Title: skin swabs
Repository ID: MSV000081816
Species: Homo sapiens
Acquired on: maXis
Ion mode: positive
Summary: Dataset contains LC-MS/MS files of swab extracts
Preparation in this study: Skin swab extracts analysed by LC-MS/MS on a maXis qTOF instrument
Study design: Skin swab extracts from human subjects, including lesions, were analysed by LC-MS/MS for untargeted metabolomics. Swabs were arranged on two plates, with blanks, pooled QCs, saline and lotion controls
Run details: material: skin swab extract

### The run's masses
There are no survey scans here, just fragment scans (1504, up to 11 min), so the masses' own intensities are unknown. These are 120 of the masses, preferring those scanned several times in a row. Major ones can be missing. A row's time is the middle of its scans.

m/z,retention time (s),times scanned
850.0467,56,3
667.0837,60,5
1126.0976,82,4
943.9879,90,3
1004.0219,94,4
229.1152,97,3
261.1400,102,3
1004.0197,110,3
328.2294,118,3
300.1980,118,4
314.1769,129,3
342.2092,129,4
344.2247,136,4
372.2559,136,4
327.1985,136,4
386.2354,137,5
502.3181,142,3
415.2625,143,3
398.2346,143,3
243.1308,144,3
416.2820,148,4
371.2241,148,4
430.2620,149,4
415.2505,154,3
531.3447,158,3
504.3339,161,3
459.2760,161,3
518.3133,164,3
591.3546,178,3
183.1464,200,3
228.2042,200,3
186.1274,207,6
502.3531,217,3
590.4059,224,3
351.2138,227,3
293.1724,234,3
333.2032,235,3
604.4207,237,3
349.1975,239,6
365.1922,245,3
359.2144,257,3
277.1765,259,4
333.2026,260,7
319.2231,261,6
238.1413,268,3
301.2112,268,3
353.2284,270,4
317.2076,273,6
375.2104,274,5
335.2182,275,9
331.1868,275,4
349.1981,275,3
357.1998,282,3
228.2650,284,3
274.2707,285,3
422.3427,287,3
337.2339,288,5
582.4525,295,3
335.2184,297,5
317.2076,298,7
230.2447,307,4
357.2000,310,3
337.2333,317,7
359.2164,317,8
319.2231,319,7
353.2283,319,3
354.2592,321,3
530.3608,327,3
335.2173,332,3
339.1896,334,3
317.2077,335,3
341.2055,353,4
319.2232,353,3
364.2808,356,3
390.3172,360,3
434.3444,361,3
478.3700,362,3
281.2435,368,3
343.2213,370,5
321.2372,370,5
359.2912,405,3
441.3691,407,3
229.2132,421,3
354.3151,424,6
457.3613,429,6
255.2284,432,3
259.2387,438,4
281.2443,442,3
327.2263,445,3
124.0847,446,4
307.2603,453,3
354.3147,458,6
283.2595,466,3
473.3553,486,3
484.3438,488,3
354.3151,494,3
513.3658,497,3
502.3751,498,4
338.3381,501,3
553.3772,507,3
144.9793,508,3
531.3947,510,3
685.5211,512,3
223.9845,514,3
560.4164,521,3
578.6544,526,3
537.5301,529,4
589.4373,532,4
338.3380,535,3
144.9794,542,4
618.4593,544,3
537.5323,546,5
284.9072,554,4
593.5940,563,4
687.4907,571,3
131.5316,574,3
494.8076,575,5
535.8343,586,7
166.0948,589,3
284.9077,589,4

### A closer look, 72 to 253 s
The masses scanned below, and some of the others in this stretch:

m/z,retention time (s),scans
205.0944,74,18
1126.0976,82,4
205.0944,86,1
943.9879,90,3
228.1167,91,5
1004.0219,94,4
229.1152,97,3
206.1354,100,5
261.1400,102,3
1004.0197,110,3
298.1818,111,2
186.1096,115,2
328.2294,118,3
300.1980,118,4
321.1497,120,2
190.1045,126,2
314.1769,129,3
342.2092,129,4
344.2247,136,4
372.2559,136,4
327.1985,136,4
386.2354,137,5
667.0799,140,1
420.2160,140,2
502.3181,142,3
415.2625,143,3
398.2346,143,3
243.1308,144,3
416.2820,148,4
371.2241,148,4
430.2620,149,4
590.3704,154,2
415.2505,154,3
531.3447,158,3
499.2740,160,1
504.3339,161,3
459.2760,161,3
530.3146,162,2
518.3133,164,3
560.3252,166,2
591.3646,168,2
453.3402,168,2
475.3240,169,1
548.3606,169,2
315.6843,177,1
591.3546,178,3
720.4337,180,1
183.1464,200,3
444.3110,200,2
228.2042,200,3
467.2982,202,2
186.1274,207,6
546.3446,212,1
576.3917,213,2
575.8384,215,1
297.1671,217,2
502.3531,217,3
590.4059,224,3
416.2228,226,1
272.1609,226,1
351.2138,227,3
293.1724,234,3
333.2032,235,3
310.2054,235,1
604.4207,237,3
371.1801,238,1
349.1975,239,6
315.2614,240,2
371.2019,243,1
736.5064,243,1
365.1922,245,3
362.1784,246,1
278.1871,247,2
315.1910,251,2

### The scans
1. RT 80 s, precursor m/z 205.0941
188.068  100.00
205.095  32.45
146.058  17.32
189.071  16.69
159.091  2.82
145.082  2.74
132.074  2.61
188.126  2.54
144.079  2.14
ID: Assigned product ions: 188.068 C11H10NO2+, 146.058 C9H8NO+. C11H13N2O2+; most likely C11H12N2O2 as [M+H]+. No structure assigned.
Possible structures for C11H12N2O2 [M+H]+ (probability): 0.13 2-(1H-indol-3-ylmethylamino)acetic acid, O=C(O)CNCc1c[nH]c2ccccc12 | 0.05 Tryptophan, NC(Cc1c[nH]c2ccccc12)C(=O)O | 0.82 something else

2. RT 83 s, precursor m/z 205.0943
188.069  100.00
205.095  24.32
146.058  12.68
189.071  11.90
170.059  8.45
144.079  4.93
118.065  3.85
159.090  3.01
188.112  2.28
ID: Fragment formulas: 188.069 C11H10NO2+, 170.059 C11H8NO+, 146.058 C9H8NO+, 144.079 C10H10N+. Likely Tryptophan, NC(Cc1c[nH]c2ccccc12)C(=O)O (C11H12N2O2, [M+H]+). Likely class: Indoles and derivatives.
Possible structures for C11H12N2O2 [M+H]+ (probability): 0.83 Tryptophan, NC(Cc1c[nH]c2ccccc12)C(=O)O | 0.17 something else

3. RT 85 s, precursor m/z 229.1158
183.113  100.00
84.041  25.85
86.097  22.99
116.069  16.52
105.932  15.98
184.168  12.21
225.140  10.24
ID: C10H17N2O4+; most likely C10H16N2O4 as [M+H]+. No structure assigned. This scan alone may not settle the call.
Possible structures for C10H16N2O4 [M+H]+ (probability): 0.44 Pyroglutamylvaline, CC(C)C(NC(=O)C1CCC(=O)N1)C(=O)O | 0.03 3-(3,6-dioxo-5-propan-2-ylpiperazin-2-yl)propanoic acid, CC(C)C1NC(=O)C(CCC(=O)O)NC1=O | 0.53 something else

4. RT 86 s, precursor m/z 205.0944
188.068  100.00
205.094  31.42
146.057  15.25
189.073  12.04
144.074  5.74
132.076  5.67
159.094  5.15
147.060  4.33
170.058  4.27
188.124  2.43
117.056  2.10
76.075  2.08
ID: Likely Tryptophan, NC(Cc1c[nH]c2ccccc12)C(=O)O (C11H12N2O2, [M+H]+). This scan alone may not settle the call.
Possible structures for C11H12N2O2 [M+H]+ (probability): 0.82 Tryptophan, NC(Cc1c[nH]c2ccccc12)C(=O)O | 0.18 something else

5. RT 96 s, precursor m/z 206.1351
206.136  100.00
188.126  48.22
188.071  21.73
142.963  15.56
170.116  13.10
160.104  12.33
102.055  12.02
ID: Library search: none. No formula scored well. Losses from the precursor: H2O to 188.126, 2 H2O to 170.116.

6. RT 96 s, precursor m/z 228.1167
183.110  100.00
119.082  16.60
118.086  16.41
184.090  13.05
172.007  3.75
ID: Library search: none. Formula candidates: C10H18N3OS+, score 0.15.

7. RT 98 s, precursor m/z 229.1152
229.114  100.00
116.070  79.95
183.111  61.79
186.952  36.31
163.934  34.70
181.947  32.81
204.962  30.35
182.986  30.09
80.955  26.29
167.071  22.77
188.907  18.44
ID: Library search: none. No formula scored well. Losses from the precursor: CH2O2 to 183.111. Fragments with one fitting formula: 116.070 C5H10NO2+.

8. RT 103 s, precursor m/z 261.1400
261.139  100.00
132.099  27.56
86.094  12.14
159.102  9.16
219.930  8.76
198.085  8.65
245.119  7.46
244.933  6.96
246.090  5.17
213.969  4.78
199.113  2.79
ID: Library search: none. No formula scored well. Losses from the precursor: C5H7NO3 to 132.099. Fragments with one fitting formula: 86.094 C5H12N+.

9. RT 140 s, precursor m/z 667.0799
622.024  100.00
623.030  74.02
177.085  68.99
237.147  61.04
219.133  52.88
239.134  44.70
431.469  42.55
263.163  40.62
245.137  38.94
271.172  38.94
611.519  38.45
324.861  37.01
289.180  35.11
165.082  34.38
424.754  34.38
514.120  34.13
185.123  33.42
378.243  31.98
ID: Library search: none. No formula scored well. Losses from the precursor: C2H7N to 622.024.

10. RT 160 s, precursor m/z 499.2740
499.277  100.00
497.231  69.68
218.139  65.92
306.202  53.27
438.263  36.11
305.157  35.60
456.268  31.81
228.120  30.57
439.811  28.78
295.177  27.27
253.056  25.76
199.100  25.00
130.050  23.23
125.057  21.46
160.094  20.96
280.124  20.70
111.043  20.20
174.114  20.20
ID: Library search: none. No formula scored well. Losses from the precursor: HNCO to 456.268.

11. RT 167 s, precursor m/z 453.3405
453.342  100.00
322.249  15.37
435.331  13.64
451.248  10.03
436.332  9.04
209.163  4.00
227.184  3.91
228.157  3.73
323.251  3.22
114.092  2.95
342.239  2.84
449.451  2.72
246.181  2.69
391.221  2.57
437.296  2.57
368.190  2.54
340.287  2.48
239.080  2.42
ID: [M+H]+ of C24H44N4O4; best candidate, uncertain: O=C1CCCCCNC(=O)CCCCCNC(=O)CCCCCNC(=O)CCCCCN1. This scan alone may not settle the call.
Possible structures for C24H44N4O4 [M+H]+ (probability): 0.60 O=C1CCCCCNC(=O)CCCCCNC(=O)CCCCCNC(=O)CCCCCN1 | 0.40 something else

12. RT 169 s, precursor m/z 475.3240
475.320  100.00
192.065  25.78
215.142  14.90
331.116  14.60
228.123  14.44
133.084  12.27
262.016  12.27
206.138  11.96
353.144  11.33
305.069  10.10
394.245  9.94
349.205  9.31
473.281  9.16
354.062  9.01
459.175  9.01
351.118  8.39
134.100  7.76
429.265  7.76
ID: Elutes with scan 11, and together they fit one molecule, C24H44N4O4, as [M+H]+ there and [M+Na]+ here. So this ion is probably C24H44N4NaO4+.

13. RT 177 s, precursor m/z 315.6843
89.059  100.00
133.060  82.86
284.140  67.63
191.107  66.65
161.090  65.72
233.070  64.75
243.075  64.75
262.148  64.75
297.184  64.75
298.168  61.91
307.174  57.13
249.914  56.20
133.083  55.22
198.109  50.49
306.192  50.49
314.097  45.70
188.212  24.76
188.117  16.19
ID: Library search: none. No formula scored well. Fragments with one fitting formula: 89.059 C4H9O2+.

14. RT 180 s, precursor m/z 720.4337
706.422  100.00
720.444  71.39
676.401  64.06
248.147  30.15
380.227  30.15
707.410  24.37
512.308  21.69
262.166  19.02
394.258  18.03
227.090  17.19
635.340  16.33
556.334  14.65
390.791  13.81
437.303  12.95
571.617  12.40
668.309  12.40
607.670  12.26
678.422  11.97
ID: Tentative composition C32H66NO16+. This ion alone may not settle the call.

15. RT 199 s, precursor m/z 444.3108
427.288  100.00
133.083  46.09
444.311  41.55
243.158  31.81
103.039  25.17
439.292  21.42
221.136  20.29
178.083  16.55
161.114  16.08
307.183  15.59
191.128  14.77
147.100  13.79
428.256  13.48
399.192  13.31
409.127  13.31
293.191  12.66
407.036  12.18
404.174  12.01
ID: Tentative composition C20H46NO9+. The call may need more than this one scan.

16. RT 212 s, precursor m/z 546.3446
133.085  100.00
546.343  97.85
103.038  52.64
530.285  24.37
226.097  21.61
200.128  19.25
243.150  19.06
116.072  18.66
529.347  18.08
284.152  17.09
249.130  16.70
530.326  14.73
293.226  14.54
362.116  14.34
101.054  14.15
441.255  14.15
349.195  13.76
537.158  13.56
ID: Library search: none. Formula candidates: C28H52NO7S+, score 0.18. Fragments with one fitting formula: 116.072 C5H10NO2+, 103.038 C4H7O3+.

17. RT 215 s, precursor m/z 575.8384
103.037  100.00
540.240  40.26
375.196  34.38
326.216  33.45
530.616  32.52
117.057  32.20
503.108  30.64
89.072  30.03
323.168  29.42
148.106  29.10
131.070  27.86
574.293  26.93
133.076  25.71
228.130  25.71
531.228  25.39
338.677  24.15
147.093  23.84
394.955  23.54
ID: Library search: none. No formula scored well. Fragments with one fitting formula: 148.106 C5H14N3O2+, 103.037 C4H7O3+, 89.072 C3H9N2O+.

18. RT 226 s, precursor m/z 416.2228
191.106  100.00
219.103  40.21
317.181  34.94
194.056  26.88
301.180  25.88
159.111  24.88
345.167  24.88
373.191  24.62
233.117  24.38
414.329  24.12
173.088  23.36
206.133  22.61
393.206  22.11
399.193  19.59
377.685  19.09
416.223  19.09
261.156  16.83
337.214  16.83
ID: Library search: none. Formula candidates: C19H34N3O5S+, score 0.15. Losses from the precursor: NH3 to 399.193.

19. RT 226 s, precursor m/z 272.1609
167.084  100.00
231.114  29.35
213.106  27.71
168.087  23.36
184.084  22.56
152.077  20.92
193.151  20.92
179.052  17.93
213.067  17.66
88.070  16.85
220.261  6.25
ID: Tentative composition C17H22NO2+. This scan alone may not settle the call. Some main peaks are unassigned, so the spectrum may be mixed.

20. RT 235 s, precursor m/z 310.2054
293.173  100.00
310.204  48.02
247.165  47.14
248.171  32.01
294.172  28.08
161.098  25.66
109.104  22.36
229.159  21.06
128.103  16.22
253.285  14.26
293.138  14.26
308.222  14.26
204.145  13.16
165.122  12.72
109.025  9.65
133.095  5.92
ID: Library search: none. No formula scored well. Fragments with one fitting formula: 165.122 C6H17N2O3+, 133.095 C5H13N2O2+.

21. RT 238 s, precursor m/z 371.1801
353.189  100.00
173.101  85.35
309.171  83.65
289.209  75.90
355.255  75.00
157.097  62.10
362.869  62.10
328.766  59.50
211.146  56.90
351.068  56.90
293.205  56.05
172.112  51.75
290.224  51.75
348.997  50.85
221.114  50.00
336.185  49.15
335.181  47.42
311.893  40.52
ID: The ion is C20H28NaO5+. This ion alone may not settle the call. Some main peaks are unassigned, so the spectrum may be mixed.

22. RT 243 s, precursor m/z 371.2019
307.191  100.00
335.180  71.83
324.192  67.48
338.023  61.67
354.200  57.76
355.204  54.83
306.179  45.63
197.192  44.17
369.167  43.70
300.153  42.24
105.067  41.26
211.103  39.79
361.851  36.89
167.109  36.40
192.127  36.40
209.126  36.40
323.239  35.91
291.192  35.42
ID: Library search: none. No formula scored well. Losses from the precursor: 2 H2O to 335.180.

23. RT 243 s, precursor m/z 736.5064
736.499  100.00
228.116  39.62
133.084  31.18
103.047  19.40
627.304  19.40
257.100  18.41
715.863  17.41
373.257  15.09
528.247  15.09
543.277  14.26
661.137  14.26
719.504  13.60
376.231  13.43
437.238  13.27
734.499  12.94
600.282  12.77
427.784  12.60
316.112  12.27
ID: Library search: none. No formula scored well.

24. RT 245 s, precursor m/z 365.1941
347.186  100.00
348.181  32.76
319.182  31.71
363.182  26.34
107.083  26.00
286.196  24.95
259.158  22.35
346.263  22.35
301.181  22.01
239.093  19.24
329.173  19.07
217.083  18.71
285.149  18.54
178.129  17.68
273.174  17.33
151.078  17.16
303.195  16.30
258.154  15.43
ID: The ion is C20H29O6+. This scan alone may not settle the call. Some main peaks are unassigned, so the spectrum may be mixed.

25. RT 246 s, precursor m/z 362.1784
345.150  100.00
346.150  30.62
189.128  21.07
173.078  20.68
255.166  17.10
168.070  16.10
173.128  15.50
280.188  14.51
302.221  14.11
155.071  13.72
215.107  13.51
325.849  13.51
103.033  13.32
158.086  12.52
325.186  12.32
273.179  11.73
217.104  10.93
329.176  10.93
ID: The ion is C16H28NO8+. This scan alone may not settle the call.

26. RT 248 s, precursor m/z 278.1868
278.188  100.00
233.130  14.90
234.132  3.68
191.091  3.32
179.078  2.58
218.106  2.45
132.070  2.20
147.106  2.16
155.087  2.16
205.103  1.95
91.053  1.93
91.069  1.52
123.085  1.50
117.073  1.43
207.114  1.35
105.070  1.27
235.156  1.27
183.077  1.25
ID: The ion is C20H24N+. This scan alone may not settle the call.

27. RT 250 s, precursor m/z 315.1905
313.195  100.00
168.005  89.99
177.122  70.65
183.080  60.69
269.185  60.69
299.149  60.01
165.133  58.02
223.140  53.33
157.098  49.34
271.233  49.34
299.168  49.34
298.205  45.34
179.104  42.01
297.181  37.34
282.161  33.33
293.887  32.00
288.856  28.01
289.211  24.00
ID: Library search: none. No formula scored well. Losses from the precursor: H2O to 297.181, CH2O2 to 269.185.

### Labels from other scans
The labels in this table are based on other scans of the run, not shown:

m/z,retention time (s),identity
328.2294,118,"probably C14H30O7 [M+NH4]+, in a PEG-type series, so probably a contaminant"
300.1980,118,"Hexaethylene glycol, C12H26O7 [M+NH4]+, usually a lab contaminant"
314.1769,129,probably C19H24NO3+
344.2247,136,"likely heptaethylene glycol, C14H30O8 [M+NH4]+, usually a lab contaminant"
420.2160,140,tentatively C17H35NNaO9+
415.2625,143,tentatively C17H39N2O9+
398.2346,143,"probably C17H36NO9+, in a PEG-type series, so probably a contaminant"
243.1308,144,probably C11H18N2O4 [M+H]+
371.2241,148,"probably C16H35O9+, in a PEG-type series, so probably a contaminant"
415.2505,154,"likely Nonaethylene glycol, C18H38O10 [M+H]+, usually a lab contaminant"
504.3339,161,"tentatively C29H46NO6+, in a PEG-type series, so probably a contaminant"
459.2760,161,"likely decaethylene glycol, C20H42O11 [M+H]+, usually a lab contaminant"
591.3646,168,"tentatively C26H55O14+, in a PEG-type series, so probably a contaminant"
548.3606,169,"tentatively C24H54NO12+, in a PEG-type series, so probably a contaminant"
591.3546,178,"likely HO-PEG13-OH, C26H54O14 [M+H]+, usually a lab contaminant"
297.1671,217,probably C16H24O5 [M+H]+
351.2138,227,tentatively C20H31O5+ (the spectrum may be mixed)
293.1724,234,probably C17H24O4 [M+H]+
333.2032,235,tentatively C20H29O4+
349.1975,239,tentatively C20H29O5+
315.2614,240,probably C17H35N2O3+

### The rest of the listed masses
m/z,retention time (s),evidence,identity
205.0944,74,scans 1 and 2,"likely Tryptophan, C11H12N2O2 [M+H]+"
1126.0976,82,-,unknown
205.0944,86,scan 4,"likely Tryptophan, C11H12N2O2 [M+H]+"
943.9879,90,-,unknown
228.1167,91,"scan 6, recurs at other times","unknown (perhaps background, or a peak's tail)"
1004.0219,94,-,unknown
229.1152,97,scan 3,probably C10H16N2O4 [M+H]+
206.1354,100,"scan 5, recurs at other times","unknown (perhaps background, or a peak's tail)"
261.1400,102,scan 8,unknown
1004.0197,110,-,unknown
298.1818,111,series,"probably an ethoxylated polymer, in a series with steps of C2H4O"
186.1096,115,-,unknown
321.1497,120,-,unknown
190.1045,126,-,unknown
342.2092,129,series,"probably an ethoxylated polymer, in a series with steps of C2H4O"
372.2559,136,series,"probably an ethoxylated polymer, in a series with steps of C2H4O"
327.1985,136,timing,"probably [M+H]+ of the molecule that gives 344.2247 (likely heptaethylene glycol), usually a lab contaminant"
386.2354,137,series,"probably an ethoxylated polymer, in a series with steps of C2H4O"
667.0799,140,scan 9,unknown
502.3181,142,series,"probably an ethoxylated polymer, in a series with steps of C2H4O"
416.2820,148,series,"probably an ethoxylated polymer, in a series with steps of C2H4O"
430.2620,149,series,"probably an ethoxylated polymer, in a series with steps of C2H4O"
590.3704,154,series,"probably an ethoxylated polymer, in a series with steps of C2H4O"
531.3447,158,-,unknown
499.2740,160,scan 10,unknown
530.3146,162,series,"probably an ethoxylated polymer, in a series with steps of C2H4O"
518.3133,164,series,"probably an ethoxylated polymer, in a series with steps of C2H4O"
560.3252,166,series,"probably an ethoxylated polymer, in a series with steps of C2H4O"
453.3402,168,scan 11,"tentatively O=C1CCCCCNC(=O)CCCCCNC(=O)CCCCCNC(=O)CCCCCN1, C24H44N4O4 [M+H]+, usually a lab contaminant"
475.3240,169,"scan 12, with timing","probably [M+Na]+ of the molecule that gives 453.3402 (tentatively O=C1CCCCCNC(=O)CCCCCNC(=O)CCCCCNC(=O)CCCCCN1), usually a lab contaminant"
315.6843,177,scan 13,unknown
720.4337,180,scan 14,tentatively C32H66NO16+
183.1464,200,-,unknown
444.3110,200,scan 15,tentatively C20H46NO9+
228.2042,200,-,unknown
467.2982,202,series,"probably an ethoxylated polymer, in a series with steps of C2H4O"
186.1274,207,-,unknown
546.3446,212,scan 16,unknown
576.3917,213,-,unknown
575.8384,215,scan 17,unknown
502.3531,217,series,"probably an ethoxylated polymer, in a series with steps of C2H4O"
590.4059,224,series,"probably an ethoxylated polymer, in a series with steps of C2H4O"
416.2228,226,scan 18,unknown
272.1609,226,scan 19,tentatively C17H22NO2+ (the spectrum may be mixed)
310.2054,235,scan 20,unknown
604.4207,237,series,"probably an ethoxylated polymer, in a series with steps of C2H4O"
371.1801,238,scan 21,probably C20H28NaO5+ (the spectrum may be mixed)
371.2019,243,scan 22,unknown
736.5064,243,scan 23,unknown
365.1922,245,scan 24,probably C20H29O6+ (the spectrum may be mixed)
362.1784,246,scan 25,probably C16H28NO8+
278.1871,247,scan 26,probably C20H24N+
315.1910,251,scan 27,unknown

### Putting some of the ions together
- At 136 s, 2 masses probably come from one molecule, likely heptaethylene glycol (C14H30O8), usually a lab contaminant: 344.2247 [M+NH4]+ and 327.1985 [M+H]+.
- At 168 s, 2 masses probably come from one molecule, tentatively O=C1CCCCCNC(=O)CCCCCNC(=O)CCCCCNC(=O)CCCCCN1 (C24H44N4O4), usually a lab contaminant: 453.3402 [M+H]+ and 475.3240 [M+Na]+.